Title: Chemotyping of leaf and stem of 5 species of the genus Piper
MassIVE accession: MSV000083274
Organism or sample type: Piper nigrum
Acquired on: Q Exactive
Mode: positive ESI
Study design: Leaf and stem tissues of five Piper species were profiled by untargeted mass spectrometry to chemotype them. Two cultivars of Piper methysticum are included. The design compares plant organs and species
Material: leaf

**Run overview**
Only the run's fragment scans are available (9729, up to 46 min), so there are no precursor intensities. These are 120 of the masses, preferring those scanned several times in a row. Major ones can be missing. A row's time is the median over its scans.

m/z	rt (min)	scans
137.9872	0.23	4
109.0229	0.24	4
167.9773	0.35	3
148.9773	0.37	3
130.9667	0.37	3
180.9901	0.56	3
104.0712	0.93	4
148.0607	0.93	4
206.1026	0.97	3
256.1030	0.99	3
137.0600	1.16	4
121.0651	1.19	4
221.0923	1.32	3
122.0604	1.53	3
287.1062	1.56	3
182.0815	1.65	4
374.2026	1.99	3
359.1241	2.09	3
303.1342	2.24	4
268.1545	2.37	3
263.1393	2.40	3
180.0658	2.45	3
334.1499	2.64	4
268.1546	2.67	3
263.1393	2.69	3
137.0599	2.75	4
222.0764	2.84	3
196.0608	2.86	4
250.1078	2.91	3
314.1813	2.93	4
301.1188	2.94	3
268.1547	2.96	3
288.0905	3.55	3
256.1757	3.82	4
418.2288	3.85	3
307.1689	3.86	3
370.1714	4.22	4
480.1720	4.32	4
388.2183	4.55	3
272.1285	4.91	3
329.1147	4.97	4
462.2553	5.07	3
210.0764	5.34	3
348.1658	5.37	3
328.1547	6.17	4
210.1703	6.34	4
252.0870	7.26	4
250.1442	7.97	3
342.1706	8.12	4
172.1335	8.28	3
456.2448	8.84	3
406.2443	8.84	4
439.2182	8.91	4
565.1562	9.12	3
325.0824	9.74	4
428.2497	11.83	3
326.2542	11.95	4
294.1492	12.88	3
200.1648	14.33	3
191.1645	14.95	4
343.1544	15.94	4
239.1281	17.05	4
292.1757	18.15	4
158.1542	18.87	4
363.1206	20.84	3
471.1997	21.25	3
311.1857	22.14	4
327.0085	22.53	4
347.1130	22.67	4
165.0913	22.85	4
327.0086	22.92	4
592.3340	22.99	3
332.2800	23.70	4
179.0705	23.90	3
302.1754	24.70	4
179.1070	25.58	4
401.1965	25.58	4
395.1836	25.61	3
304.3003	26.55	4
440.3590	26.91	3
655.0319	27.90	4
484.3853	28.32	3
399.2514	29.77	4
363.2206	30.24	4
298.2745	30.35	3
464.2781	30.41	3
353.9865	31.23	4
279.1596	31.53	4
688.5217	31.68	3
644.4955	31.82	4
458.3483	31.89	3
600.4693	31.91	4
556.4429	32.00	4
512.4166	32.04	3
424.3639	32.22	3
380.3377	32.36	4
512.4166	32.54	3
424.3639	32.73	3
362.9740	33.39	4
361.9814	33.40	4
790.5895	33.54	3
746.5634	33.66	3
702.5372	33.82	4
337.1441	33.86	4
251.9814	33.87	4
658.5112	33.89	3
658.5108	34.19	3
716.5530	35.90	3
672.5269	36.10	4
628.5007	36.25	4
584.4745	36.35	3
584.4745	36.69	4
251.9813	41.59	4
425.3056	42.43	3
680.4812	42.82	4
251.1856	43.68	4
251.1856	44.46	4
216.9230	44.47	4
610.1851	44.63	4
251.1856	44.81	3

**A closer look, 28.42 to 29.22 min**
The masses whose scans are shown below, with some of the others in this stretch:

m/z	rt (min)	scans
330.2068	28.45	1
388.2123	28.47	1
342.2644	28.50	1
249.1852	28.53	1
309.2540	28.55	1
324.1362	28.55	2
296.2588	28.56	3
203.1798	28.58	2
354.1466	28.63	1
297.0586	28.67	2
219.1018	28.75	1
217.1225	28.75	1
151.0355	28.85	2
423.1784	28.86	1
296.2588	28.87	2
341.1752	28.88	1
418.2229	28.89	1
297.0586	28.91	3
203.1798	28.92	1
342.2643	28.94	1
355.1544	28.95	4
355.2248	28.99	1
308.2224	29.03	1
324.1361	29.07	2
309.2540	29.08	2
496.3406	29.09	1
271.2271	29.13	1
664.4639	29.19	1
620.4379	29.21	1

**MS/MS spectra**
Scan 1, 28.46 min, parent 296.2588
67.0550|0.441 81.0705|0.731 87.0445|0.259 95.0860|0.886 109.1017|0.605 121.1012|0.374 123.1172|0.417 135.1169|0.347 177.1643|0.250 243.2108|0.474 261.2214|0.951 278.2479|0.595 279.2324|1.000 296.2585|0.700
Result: Composition C18H34NO2+; not identified further. Confidence 1.00.
Annotated peaks: 296.2585 C18H34NO2+ precursor; 279.2324 C18H31O2+ (NH3 lost); 278.2479 C18H32NO+ (H2O lost); 261.2214 C18H29O+ (H2O + NH3 lost); 243.2108 C18H27+ (2 H2O + NH3 lost); 177.1643 C13H21+; 135.1169 C10H15+; 123.1172 C9H15+; 121.1012 C9H13+; 109.1017 C8H13+; 95.0860 C7H11+; 87.0445 C4H7O2+; 81.0705 C6H9+; 67.0550 C5H7+

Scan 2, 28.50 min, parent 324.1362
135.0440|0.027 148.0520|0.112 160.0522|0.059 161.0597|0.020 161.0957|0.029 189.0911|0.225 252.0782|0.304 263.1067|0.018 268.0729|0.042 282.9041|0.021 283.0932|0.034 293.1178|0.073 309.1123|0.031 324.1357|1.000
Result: Reads as calcium adduct ion (CaC14H24N2O4+). Confidence 0.53.

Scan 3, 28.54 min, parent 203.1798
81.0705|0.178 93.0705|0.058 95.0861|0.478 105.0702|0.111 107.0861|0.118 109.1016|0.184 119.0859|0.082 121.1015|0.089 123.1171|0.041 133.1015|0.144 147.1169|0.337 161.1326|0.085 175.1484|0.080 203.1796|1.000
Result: Composition C15H23+; not identified further. Confidence 1.00.
Annotated peaks: 203.1796 C15H23+ precursor; 175.1484 C13H19+ (C2H4 lost); 161.1326 C12H17+ (C3H6 lost); 147.1169 C11H15+ (C4H8 lost); 133.1015 C10H13+ (C5H10 lost); 123.1171 C9H15+ (C6H8 lost); 121.1015 C9H13+ (C6H10 lost); 119.0859 C9H11+ (C6H12 lost); 109.1016 C8H13+ (C7H10 lost); 107.0861 C8H11+ (C7H12 lost); 105.0702 C8H9+ (C7H14 lost); 95.0861 C7H11+; 93.0705 C7H9+; 81.0705 C6H9+

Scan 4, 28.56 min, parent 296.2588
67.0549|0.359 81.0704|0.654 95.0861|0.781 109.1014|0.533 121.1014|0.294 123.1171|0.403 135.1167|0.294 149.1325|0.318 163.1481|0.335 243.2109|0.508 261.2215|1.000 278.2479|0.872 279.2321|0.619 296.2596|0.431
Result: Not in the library, but it fragments like NAE 18:3 offset by -26.0157 = -C2H2. Ion C18H34NO2+, neutral C18H33NO2. Treat the relationship as a lead only.
Annotated peaks: 296.2596 C18H34NO2+ precursor; 279.2321 C18H31O2+ (NH3 lost); 278.2479 C18H32NO+ (H2O lost); 261.2215 C18H29O+ (H2O + NH3 lost); 243.2109 C18H27+ (2 H2O + NH3 lost); 163.1481 C12H19+; 149.1325 C11H17+; 135.1167 C10H15+; 123.1171 C9H15+; 121.1014 C9H13+; 109.1014 C8H13+; 95.0861 C7H11+; 81.0704 C6H9+; 67.0549 C5H7+

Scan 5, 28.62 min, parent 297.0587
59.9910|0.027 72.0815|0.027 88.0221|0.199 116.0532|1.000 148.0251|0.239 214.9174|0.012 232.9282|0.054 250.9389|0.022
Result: Neutral formula C10H20N2S4 ([M+H]+); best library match Disulfiram, SMILES S(SC(=S)N(CC)CC)C(=S)N(CC)CC. Class: Organic nitrogen compounds > Organonitrogen compounds.

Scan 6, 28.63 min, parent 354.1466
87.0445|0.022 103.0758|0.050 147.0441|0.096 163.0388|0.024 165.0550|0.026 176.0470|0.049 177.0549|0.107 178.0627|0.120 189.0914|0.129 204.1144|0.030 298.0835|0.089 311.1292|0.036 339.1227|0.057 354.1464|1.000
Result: Reads as calcium adduct ion (CaC15H26N2O5+). Confidence 0.58.

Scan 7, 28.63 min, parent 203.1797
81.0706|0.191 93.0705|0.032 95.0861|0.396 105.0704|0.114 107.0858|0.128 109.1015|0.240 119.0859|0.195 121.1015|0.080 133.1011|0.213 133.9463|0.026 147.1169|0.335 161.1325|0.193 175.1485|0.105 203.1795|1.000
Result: Composition C15H23+; not identified further. Confidence 1.00.
Annotated peaks: 203.1795 C15H23+ precursor; 175.1485 C13H19+ (C2H4 lost); 161.1325 C12H17+ (C3H6 lost); 147.1169 C11H15+ (C4H8 lost); 133.1011 C10H13+ (C5H10 lost); 121.1015 C9H13+ (C6H10 lost); 119.0859 C9H11+ (C6H12 lost); 109.1015 C8H13+ (C7H10 lost); 107.0858 C8H11+ (C7H12 lost); 105.0704 C8H9+ (C7H14 lost); 95.0861 C7H11+; 93.0705 C7H9+; 81.0706 C6H9+

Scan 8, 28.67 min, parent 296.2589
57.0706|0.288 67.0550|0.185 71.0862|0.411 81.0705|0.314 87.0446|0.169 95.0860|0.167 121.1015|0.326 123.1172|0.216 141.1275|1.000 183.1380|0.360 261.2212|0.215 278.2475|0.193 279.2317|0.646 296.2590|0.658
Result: Composition C18H34NO2+; not identified further. Confidence 1.00.
Annotated peaks: 296.2590 C18H34NO2+ precursor; 279.2317 C18H31O2+ (NH3 lost); 278.2475 C18H32NO+ (H2O lost); 261.2212 C18H29O+ (H2O + NH3 lost); 183.1380 C11H19O2+; 141.1275 C9H17O+; 123.1172 C9H15+; 121.1015 C9H13+; 95.0860 C7H11+; 87.0446 C4H7O2+; 81.0705 C6H9+; 71.0862 C5H11+; 67.0550 C5H7+; 57.0706 C4H9+

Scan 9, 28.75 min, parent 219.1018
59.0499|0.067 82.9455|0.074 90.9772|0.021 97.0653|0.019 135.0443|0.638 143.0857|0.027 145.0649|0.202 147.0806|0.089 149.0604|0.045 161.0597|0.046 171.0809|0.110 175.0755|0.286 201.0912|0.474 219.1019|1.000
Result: Composition C13H15O3+; not identified further. Confidence 0.99.
Annotated peaks: 219.1019 C13H15O3+ precursor; 201.0912 C13H13O2+ (H2O lost); 175.0755 C11H11O2+ (C2H4O lost); 171.0809 C12H11O+ (CH4O2 lost); 161.0597 C10H9O2+ (C3H6O lost); 149.0604 C9H9O2+ (C4H6O lost); 147.0806 C10H11O+ (C3H4O2 lost); 145.0649 C10H9O+ (C3H6O2 lost); 143.0857 C11H11+ (C2H4O3 lost); 135.0443 C8H7O2+ (C5H8O lost); 59.0499 C3H7O+

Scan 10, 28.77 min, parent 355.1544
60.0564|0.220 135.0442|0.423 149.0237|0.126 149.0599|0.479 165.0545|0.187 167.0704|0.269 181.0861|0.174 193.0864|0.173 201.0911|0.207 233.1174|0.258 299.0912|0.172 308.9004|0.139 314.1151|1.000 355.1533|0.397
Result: Composition C21H23O5+; not identified further. Confidence 1.00.
Annotated peaks: 355.1533 C21H23O5+ precursor; 314.1151 C18H18O5+•; 299.0912 C17H15O5+ (C4H8 lost); 233.1174 C14H17O3+; 201.0911 C13H13O2+; 193.0864 C11H13O3+; 181.0861 C10H13O3+; 167.0704 C9H11O3+; 165.0545 C9H9O3+; 149.0599 C9H9O2+; 149.0237 C8H5O3+; 135.0442 C8H7O2+

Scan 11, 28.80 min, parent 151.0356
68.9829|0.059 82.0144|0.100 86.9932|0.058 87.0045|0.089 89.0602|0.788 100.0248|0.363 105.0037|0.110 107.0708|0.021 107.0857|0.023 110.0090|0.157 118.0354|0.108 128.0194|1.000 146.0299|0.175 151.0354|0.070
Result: Reads as magnesium adduct ion (MgC5H7N2O2+). Confidence 0.60.

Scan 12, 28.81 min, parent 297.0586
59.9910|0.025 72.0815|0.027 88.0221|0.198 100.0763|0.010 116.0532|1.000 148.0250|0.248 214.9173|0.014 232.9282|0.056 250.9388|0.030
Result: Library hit: Disulfiram; C10H20N2S4; [M+H]+; CCN(CC)C(=S)SSC(=S)N(CC)CC.

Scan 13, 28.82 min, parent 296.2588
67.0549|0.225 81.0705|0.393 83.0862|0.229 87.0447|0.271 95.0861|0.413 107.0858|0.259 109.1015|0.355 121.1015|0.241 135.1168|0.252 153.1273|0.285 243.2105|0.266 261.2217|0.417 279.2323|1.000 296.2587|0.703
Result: Composition C18H34NO2+; not identified further. Confidence 1.00.
Annotated peaks: 296.2587 C18H34NO2+ precursor; 279.2323 C18H31O2+ (NH3 lost); 261.2217 C18H29O+ (H2O + NH3 lost); 243.2105 C18H27+ (2 H2O + NH3 lost); 153.1273 C10H17O+; 135.1168 C10H15+; 121.1015 C9H13+; 109.1015 C8H13+; 107.0858 C8H11+; 95.0861 C7H11+; 87.0447 C4H7O2+; 83.0862 C6H11+; 81.0705 C6H9+; 67.0549 C5H7+

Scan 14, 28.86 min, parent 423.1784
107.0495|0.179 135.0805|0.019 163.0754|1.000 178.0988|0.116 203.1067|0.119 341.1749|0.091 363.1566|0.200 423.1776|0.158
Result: Ion formula probably C23H28NaO6+. Another ion of the same compound would help confirm this. Confidence 0.85.
Annotated peaks: 423.1776 C23H28NaO6+ precursor; 363.1566 C21H24NaO4+ (C2H4O2 lost); 341.1749 C21H25O4+ (C2H3NaO2 lost); 203.1067 C13H15O2+; 178.0988 C11H14O2+•; 163.0754 C10H11O2+; 107.0495 C7H7O+

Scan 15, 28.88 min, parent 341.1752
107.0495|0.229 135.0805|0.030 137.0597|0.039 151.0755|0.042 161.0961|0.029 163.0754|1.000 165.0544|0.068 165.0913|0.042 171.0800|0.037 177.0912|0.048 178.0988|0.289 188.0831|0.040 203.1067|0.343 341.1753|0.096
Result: Composition C21H25O4+; not identified further. Confidence 1.00.
Annotated peaks: 341.1753 C21H25O4+ precursor; 203.1067 C13H15O2+; 178.0988 C11H14O2+•; 177.0912 C11H13O2+; 165.0913 C10H13O2+; 165.0544 C9H9O3+; 163.0754 C10H11O2+; 151.0755 C9H11O2+; 107.0495 C7H7O+

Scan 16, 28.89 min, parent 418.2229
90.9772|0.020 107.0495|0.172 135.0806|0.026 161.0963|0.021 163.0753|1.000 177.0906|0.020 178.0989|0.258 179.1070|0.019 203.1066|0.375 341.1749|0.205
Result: Ion formula probably C23H32NO6+. Confidence 0.87.
Annotated peaks: 341.1749 C21H25O4+ (C2H7NO2 lost); 203.1066 C13H15O2+; 178.0989 C11H14O2+•; 163.0753 C10H11O2+; 107.0495 C7H7O+

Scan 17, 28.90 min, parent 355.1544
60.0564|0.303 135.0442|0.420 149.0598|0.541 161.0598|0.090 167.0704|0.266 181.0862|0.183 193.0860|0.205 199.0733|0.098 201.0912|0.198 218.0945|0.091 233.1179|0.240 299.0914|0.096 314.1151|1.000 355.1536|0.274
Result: Composition C21H23O5+; not identified further. Confidence 1.00.
Annotated peaks: 355.1536 C21H23O5+ precursor; 314.1151 C18H18O5+•; 299.0914 C17H15O5+ (C4H8 lost); 233.1179 C14H17O3+; 201.0912 C13H13O2+; 193.0860 C11H13O3+; 181.0862 C10H13O3+; 167.0704 C9H11O3+; 161.0598 C10H9O2+; 149.0598 C9H9O2+; 135.0442 C8H7O2+

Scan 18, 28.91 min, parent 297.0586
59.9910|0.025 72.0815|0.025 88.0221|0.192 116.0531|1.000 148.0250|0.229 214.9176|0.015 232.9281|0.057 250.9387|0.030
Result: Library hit: Disulfiram; C10H20N2S4; [M+H]+; CCN(CC)C(=S)SSC(=S)N(CC)CC.

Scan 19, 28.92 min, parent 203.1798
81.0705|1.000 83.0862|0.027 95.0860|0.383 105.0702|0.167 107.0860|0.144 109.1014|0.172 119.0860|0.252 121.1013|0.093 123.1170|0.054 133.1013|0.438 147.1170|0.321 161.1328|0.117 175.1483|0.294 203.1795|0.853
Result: Composition C15H23+; not identified further. Confidence 1.00.
Annotated peaks: 203.1795 C15H23+ precursor; 175.1483 C13H19+ (C2H4 lost); 161.1328 C12H17+ (C3H6 lost); 147.1170 C11H15+ (C4H8 lost); 133.1013 C10H13+ (C5H10 lost); 123.1170 C9H15+ (C6H8 lost); 121.1013 C9H13+ (C6H10 lost); 119.0860 C9H11+ (C6H12 lost); 109.1014 C8H13+ (C7H10 lost); 107.0860 C8H11+ (C7H12 lost); 105.0702 C8H9+ (C7H14 lost); 95.0860 C7H11+; 81.0705 C6H9+

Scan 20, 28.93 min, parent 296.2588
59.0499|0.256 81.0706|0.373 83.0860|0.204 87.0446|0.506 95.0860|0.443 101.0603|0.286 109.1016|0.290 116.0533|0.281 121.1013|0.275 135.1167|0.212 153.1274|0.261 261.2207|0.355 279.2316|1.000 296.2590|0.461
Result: Composition C18H34NO2+; not identified further. Confidence 1.00.
Annotated peaks: 296.2590 C18H34NO2+ precursor; 279.2316 C18H31O2+ (NH3 lost); 153.1274 C10H17O+; 135.1167 C10H15+; 121.1013 C9H13+; 109.1016 C8H13+; 101.0603 C5H9O2+; 95.0860 C7H11+; 87.0446 C4H7O2+; 83.0860 C6H11+; 81.0706 C6H9+; 59.0499 C3H7O+

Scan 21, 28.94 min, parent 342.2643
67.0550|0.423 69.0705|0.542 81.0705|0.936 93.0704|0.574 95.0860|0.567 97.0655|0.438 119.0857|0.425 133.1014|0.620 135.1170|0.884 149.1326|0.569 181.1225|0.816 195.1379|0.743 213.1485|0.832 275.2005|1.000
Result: Likely formula C19H32O4 ([M+NH4]+, ion C19H36NO4+). Confidence 0.98.
Annotated peaks: 275.2005 C18H27O2+; 213.1485 C12H21O3+; 195.1379 C12H19O2+; 181.1225 C11H17O2+; 149.1326 C11H17+; 135.1170 C10H15+; 133.1014 C10H13+; 119.0857 C9H11+; 97.0655 C6H9O+; 95.0860 C7H11+; 93.0704 C7H9+; 81.0705 C6H9+; 69.0705 C5H9+; 67.0550 C5H7+

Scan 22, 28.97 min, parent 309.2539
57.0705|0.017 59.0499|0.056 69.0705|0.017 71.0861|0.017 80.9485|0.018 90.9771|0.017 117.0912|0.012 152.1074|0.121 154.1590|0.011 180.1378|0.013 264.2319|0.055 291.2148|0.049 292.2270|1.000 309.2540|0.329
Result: Likely formula C18H32N2O2 ([M+H]+, ion C18H33N2O2+). Confidence 0.71.
Annotated peaks: 309.2540 C18H33N2O2+ precursor; 292.2270 C18H30NO2+ (NH3 lost); 264.2319 C17H30NO+ (CH3NO lost); 152.1074 C9H14NO+; 59.0499 C3H7O+

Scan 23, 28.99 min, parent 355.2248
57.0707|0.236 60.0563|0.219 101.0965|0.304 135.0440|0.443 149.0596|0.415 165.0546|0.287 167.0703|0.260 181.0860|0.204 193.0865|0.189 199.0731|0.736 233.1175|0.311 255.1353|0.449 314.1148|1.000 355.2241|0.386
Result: Likely formula C16H35O6P ([M+H]+, ion C16H36O6P+). Confidence 0.92. Likely class: Organic phosphoric acids and derivatives. A better scan would help confirm this.
Structure candidates for C16H35O6P [M+H]+, most likely first: 0.20 CCCCOCCOP(=O)(OCCCC)OCCOCCCC (in silico); 0.80 something else
Annotated peaks: 355.2241 C16H36O6P+ precursor; 255.1353 C10H24O5P+; 199.0731 C6H16O5P+; 181.0860 C10H13O3+; 167.0703 C9H11O3+; 149.0596 C9H9O2+; 135.0440 C8H7O2+; 101.0965 C6H13O+; 57.0707 C4H9+

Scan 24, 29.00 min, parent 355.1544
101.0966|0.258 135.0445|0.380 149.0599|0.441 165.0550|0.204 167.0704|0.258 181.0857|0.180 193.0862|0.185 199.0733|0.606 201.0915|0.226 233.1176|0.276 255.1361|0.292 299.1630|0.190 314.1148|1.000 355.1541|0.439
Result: Composition C21H23O5+; not identified further. Confidence 1.00.
Annotated peaks: 355.1541 C21H23O5+ precursor; 314.1148 C18H18O5+•; 233.1176 C14H17O3+; 201.0915 C13H13O2+; 193.0862 C11H13O3+; 181.0857 C10H13O3+; 167.0704 C9H11O3+; 165.0550 C9H9O3+; 149.0599 C9H9O2+; 135.0445 C8H7O2+; 101.0966 C6H13O+

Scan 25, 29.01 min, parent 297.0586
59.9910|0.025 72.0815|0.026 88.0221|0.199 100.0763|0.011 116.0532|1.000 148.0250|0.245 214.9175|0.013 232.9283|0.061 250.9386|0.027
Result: Disulfiram, C10H20N2S4, [M+H]+, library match (level 2). SMILES S=C(SSC(=S)N(CC)CC)N(CC)CC

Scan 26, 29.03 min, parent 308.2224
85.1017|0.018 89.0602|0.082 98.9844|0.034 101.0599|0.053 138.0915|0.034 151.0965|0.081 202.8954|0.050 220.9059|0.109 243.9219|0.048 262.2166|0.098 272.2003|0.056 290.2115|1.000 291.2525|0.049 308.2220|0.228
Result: Likely formula C18H29NO3 ([M+H]+, ion C18H30NO3+). Confidence 0.85.
Annotated peaks: 308.2220 C18H30NO3+ precursor; 290.2115 C18H28NO2+ (H2O lost); 262.2166 C17H28NO+ (CH2O2 lost); 101.0599 C5H9O2+

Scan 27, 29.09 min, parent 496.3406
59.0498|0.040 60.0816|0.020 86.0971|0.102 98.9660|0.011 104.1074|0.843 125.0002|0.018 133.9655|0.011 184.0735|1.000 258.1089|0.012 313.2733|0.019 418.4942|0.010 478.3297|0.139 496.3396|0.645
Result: LPC 16:0, C24H50NO7P, [M+H]+; lysophosphatidylcholine by its class-specific fragments.
Annotated peaks: 496.3396 C24H51NO7P+ precursor; 478.3297 C24H49NO6P+ (H2O lost); 184.0735 C5H15NO4P+; 104.1074 C5H14NO+; 86.0971 C5H12N+

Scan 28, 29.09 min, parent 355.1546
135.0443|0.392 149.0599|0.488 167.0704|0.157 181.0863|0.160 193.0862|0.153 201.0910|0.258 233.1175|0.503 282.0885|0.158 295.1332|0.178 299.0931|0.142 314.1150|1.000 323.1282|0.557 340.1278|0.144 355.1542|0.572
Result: Composition C21H23O5+; not identified further. Confidence 1.00.
Annotated peaks: 355.1542 C21H23O5+ precursor; 323.1282 C20H19O4+ (CH4O lost); 314.1150 C18H18O5+•; 295.1332 C19H19O3+ (C2H4O2 lost); 282.0885 C17H14O4+•; 233.1175 C14H17O3+; 201.0910 C13H13O2+; 193.0862 C11H13O3+; 181.0863 C10H13O3+; 167.0704 C9H11O3+; 149.0599 C9H9O2+; 135.0443 C8H7O2+

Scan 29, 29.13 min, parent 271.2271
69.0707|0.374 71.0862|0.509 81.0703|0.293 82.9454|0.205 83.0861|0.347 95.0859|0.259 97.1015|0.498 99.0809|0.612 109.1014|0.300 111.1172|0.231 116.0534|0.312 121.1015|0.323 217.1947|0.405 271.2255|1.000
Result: Precursor loses 3 H2O to 217.1947. Small ions: 111.1172 C8H15+, 109.1014 C8H13+, 99.0809 C6H11O+, 97.1015 C7H13+, 95.0859 C7H11+, 83.0861 C6H11+, 81.0703 C6H9+. No confident formula. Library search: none.

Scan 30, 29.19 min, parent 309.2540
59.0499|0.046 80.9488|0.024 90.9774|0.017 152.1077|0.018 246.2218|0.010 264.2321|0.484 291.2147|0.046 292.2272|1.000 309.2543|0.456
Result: Likely formula C18H32N2O2 ([M+H]+, ion C18H33N2O2+). Confidence 0.73.
Annotated peaks: 309.2543 C18H33N2O2+ precursor; 292.2272 C18H30NO2+ (NH3 lost); 264.2321 C17H30NO+ (CH3NO lost); 59.0499 C3H7O+

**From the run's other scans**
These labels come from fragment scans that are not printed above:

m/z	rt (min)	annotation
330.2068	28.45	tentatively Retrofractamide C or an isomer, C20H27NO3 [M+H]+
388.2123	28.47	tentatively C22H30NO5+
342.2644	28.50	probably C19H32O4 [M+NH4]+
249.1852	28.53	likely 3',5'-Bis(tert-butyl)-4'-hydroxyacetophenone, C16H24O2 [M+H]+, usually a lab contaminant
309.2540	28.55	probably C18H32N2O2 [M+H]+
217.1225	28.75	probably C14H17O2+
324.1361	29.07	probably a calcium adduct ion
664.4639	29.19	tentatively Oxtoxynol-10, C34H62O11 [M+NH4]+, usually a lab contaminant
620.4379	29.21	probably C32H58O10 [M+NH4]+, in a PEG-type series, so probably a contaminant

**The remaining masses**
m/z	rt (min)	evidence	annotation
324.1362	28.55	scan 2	probably a calcium adduct ion
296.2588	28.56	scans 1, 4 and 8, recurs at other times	C18H34NO2+ (perhaps background, or a peak's tail)
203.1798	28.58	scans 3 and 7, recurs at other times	C15H23+ (perhaps background, or a peak's tail)
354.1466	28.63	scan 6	probably a calcium adduct ion
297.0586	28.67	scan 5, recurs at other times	putatively Disulfiram, C10H20N2S4 [M+H]+ (perhaps background, or a peak's tail)
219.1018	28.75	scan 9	C13H15O3+
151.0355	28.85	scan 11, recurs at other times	probably a magnesium adduct ion (perhaps background, or a peak's tail)
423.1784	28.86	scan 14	tentatively C23H28NaO6+
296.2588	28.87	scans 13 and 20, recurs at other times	C18H34NO2+ (perhaps background, or a peak's tail)
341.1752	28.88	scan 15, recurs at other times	C21H25O4+ (perhaps background, or a peak's tail)
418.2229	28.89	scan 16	tentatively C23H32NO6+
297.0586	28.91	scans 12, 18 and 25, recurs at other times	putatively Disulfiram, C10H20N2S4 [M+H]+ (perhaps background, or a peak's tail)
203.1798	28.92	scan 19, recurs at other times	C15H23+ (perhaps background, or a peak's tail)
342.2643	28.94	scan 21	probably C19H32O4 [M+NH4]+
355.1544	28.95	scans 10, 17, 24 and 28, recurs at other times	C21H23O5+ (perhaps background, or a peak's tail)
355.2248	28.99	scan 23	probably C16H35O6P [M+H]+
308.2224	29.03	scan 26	probably C18H29NO3 [M+H]+
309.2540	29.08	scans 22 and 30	probably C18H32N2O2 [M+H]+
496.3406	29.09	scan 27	LPC 16:0, C24H50NO7P [M+H]+
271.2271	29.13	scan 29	no label